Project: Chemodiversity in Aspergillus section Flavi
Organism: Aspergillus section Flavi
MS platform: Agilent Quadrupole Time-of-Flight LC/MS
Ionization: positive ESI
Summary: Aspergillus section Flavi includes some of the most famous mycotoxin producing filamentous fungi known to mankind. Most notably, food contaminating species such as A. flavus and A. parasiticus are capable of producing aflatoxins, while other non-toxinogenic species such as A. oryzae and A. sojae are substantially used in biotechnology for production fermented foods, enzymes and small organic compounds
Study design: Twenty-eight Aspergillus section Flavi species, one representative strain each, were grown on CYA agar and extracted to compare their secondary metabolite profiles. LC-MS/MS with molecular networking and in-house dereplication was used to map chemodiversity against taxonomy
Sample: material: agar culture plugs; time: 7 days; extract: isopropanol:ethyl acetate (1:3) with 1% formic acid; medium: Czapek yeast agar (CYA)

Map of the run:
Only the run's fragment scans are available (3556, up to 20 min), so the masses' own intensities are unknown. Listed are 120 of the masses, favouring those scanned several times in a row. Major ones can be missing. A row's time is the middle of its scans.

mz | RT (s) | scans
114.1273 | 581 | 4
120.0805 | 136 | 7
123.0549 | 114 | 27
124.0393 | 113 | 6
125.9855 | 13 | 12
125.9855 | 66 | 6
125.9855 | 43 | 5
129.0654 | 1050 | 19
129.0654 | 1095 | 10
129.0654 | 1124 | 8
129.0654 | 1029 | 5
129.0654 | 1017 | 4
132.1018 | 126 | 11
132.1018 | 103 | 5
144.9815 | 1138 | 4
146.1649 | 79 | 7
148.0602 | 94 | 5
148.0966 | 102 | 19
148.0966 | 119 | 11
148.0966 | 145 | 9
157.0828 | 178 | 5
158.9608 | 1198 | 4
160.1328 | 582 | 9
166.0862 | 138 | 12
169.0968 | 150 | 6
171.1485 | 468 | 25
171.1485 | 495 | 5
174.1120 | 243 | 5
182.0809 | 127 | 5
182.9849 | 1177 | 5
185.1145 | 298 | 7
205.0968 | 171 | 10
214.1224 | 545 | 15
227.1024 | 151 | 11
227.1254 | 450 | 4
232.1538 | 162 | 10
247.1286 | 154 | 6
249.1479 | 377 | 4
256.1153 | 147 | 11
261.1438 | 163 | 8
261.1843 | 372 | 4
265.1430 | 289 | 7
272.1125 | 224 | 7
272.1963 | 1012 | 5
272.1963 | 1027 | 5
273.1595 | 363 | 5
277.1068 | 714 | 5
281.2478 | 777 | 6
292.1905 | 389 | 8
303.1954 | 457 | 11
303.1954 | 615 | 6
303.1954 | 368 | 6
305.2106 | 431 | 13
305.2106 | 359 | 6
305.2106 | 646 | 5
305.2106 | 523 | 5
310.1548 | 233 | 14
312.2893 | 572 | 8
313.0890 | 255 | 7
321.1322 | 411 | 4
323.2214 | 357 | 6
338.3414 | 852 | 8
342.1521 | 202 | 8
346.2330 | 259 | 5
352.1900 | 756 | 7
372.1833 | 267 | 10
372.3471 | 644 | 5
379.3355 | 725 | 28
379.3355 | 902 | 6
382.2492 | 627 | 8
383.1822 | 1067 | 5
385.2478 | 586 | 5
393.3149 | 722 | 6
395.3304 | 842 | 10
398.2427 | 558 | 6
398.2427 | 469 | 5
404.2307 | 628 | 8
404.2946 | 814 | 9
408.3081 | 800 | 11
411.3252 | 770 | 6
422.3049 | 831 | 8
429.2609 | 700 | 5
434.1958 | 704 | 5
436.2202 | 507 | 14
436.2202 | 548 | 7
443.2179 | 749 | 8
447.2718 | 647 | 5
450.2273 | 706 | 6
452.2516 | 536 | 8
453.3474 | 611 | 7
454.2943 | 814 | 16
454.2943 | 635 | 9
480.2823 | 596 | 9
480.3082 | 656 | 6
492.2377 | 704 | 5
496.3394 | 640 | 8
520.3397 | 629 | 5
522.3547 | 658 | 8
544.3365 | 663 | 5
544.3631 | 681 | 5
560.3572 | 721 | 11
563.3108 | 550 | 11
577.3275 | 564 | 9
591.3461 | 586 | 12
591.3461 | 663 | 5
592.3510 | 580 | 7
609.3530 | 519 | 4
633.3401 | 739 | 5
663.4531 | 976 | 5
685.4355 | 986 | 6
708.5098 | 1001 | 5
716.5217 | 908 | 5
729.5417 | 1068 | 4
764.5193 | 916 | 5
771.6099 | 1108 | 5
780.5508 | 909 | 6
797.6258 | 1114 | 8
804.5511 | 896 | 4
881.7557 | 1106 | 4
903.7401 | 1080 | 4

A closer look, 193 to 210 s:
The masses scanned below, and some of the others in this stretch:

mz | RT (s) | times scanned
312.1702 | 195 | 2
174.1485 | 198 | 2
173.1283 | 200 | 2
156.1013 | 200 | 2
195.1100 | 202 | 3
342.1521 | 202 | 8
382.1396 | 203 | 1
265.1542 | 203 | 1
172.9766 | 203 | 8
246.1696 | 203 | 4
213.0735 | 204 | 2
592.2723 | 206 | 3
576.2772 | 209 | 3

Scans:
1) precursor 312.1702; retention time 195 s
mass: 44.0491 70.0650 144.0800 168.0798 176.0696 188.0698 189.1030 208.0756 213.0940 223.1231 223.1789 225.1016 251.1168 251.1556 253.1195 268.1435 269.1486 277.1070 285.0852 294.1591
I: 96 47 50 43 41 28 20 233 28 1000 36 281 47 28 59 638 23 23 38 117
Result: Peaks explained: 268.1435 C16H18N3O+, 223.1231 C15H15N2+. The ion is C18H22N3O2+. Likely class: Ergoline and derivatives.

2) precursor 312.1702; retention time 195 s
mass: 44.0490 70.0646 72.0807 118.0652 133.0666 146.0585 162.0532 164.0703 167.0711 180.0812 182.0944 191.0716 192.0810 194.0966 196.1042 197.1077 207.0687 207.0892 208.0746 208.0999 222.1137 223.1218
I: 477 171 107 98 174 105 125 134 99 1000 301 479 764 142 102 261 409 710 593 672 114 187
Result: The ion is C18H22N3O2+. Likely class: Ergoline and derivatives.

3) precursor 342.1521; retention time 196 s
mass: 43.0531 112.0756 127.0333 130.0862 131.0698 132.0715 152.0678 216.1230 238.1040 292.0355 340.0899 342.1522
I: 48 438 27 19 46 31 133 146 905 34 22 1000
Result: Low-mass fragments fit 131.0698 C6H11O3+, 112.0756 C6H10NO+. Formula candidates: C14H25NNaO7+ 0.37. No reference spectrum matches.

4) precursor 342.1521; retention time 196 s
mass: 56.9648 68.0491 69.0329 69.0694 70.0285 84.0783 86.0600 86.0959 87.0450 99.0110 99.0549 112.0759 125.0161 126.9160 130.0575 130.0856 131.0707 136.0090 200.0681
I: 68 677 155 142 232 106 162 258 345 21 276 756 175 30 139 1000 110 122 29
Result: Low-mass fragments fit 130.0856 C6H12NO2+, 112.0759 C6H10NO+, 99.0549 C4H7N2O+, 86.0959 C5H12N+, 68.0491 C4H6N+. Often a marker: 86.0959 (leucine or isoleucine immonium); isomers are possible. No confident formula. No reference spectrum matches.

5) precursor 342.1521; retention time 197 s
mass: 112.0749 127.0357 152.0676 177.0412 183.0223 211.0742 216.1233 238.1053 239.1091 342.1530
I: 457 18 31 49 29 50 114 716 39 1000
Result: Formula candidates: C14H25NNaO7+ 0.39. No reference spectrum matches.

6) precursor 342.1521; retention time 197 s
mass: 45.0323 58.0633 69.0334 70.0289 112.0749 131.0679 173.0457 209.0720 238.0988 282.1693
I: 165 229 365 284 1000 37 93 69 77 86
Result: Low-mass fragments fit 70.0289 C3H4NO+, 69.0334 C4H5O+. No confident formula. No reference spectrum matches.

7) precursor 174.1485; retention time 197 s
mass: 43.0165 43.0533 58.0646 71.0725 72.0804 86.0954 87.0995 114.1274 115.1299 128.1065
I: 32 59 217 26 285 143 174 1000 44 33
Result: Likely formula C9H19NO2 ([M+H]+, ion C9H20NO2+). Likely class: Carboxylic acids and derivatives.
Possible structures for C9H19NO2 [M+H]+ (probability): methyl (2S)-2-(dimethylamino)-4-methylpentanoate, COC(=O)C(CC(C)C)N(C)C, p=21%; none of these, p=79%

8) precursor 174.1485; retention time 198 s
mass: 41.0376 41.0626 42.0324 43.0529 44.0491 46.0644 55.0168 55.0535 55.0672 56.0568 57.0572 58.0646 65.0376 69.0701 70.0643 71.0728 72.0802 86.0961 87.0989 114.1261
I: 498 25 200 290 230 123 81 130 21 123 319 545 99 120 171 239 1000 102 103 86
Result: Likely formula C9H19NO2 ([M+H]+, ion C9H20NO2+).
Possible structures for C9H19NO2 [M+H]+ (probability): 3-(dimethylamino)-5-methylhexanoic acid, CC(C)CC(CC(=O)O)N(C)C, p=7%; methyl (2S)-2-(dimethylamino)-4-methylpentanoate, COC(=O)C(CC(C)C)N(C)C, p=3%; none of these, p=90%

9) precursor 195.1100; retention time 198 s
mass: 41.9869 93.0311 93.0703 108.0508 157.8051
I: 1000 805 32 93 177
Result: The ion is C8H16N2NaO2+. This ion alone may not settle the call. Some main peaks are unassigned, so the spectrum may be mixed.

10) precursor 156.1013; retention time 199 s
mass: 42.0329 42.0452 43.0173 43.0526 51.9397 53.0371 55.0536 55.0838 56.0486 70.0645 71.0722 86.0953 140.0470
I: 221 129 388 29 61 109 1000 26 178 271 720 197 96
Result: Fragments: 70.0645 C4H8N+, 55.0536 C4H7+, 43.0173 C2H3O+. The ion is C8H14NO2+.

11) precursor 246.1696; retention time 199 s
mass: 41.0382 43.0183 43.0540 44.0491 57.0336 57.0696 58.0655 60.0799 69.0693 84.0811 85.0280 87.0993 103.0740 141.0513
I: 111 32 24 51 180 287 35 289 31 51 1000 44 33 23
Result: Assigned ions: 85.0280 C4H5O2+, 60.0799 C3H10N+. The ion is C12H24NO4+. Likely class: Fatty Acyls.

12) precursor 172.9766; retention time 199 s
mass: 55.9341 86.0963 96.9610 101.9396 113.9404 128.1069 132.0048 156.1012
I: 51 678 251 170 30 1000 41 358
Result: Reads as inorganic or metal-containing ion. This scan alone may not settle the call.

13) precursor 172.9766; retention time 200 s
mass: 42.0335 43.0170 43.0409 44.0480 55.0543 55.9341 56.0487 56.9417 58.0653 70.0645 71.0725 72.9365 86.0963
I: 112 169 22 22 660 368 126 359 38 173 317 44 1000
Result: Reads as inorganic or metal-containing ion. This scan alone may not settle the call.

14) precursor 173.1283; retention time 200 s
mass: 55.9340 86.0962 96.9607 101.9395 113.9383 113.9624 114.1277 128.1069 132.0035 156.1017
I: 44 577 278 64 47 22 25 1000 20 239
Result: Assigned product ions: 128.1069 C7H14NO+, 86.0962 C5H12N+. The ion is C8H17N2O2+. Likely class: Carboxylic acids and derivatives.
Possible structures for C8H16N2O2 [M+H]+ (probability): N-(5-formamidopentyl)acetamide, CC(=O)NCCCCCNC=O (in silico), p=11%; 2-acetamido-4-methylpentanamide, CC(=O)NC(CC(C)C)C(N)=O, p=4%; none of these, p=85%

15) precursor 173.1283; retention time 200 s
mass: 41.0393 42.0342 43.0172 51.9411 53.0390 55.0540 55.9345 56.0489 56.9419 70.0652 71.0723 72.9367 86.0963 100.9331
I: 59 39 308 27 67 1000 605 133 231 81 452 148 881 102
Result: Fragments: 86.0963 C5H12N+, 55.0540 C4H7+. Likely formula C8H16N2O2 ([M+H]+, ion C8H17N2O2+).

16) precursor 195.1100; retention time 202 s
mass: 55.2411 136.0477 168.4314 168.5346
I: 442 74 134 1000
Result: Elutes with scan 15, and the two masses fit one molecule, C8H16N2O2, as [M+H]+ there and [M+Na]+ here. That would make the ion C8H16N2NaO2+.

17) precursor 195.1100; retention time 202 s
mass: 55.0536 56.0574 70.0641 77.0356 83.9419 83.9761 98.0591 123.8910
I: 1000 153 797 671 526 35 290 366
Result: Elutes with scan 15, and the two masses fit one molecule, C8H16N2O2, as [M+H]+ there and [M+Na]+ here. So this ion is probably C8H16N2NaO2+.

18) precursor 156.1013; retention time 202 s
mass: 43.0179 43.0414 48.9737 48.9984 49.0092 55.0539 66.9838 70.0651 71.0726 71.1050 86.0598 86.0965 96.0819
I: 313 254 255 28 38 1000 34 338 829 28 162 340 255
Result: The ion is C8H14NO2+.

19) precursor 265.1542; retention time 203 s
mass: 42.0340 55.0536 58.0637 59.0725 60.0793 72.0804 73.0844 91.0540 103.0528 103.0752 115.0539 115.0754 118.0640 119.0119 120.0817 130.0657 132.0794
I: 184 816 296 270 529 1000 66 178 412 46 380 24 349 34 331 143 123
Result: Likely formula C14H20N2O3 ([M+H]+, ion C14H21N2O3+). Likely class: Carboxylic acids and derivatives.
Possible structures for C14H20N2O3 [M+H]+ (probability): Valylphenylalanine, CC(C)C(N)C(=O)NC(Cc1ccccc1)C(=O)O, p=32%; none of these, p=68%

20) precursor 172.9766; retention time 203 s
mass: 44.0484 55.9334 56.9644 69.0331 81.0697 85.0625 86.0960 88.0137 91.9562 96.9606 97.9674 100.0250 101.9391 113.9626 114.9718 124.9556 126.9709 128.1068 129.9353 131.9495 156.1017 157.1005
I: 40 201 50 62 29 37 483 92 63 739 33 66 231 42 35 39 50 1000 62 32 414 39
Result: Reads as inorganic or metal-containing ion. This scan alone may not settle the call.

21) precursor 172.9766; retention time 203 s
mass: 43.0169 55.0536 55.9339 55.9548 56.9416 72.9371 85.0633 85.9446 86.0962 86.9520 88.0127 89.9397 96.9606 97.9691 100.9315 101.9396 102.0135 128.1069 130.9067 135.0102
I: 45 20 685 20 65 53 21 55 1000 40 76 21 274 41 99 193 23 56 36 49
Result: Reads as inorganic or metal-containing ion.

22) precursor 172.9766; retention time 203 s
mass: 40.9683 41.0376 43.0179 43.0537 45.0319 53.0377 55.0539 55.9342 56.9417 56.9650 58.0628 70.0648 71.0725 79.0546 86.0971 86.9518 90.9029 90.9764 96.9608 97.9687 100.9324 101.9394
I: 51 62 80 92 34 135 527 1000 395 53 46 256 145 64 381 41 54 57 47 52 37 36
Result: Reads as inorganic or metal-containing ion. This scan alone may not settle the call.

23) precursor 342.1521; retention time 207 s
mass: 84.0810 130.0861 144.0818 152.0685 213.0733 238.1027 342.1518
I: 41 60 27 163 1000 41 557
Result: Low-mass fragments fit 130.0861 C6H12NO2+. Formula candidates: C20H24NO2S+ 0.45. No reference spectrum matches.

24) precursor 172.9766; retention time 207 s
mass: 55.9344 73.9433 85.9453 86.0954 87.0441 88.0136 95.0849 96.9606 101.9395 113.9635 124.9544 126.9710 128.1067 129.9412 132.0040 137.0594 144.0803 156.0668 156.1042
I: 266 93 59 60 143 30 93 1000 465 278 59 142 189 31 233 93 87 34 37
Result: Reads as inorganic or metal-containing ion.

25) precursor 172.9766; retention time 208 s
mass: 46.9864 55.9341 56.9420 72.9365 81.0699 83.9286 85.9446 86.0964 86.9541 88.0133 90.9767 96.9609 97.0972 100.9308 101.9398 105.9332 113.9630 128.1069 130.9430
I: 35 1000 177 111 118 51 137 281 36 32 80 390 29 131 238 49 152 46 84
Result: Reads as inorganic or metal-containing ion.

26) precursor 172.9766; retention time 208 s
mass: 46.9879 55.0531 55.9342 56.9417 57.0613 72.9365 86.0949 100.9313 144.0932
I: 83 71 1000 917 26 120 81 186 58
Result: Reads as inorganic or metal-containing ion.

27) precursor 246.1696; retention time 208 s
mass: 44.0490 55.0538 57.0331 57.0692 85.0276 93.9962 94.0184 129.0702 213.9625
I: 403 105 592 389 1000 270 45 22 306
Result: The ion is C12H24NO4+. Likely class: Fatty Acyls.

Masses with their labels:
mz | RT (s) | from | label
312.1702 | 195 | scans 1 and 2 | C18H22N3O2+
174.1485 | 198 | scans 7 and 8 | probably C9H19NO2 [M+H]+
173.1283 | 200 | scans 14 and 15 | probably C8H16N2O2 [M+H]+
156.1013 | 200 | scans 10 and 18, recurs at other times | C8H14NO2+ (perhaps background, or a peak's tail)
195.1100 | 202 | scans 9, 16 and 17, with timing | probably [M+Na]+ of the molecule that gives 173.1283 (C8H16N2O2)
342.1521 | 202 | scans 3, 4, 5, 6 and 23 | unknown
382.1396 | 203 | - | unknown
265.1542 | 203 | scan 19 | probably C14H20N2O3 [M+H]+
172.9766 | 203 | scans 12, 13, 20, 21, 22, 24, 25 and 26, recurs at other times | probably an inorganic or metal-containing ion (perhaps background, or a peak's tail)
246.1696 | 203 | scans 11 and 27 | C12H24NO4+
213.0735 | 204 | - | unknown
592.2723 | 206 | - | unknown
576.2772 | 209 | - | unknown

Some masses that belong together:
- At 200 s, 2 masses probably come from one molecule, C8H16N2O2: 173.1283 [M+H]+ and 195.1100 [M+Na]+.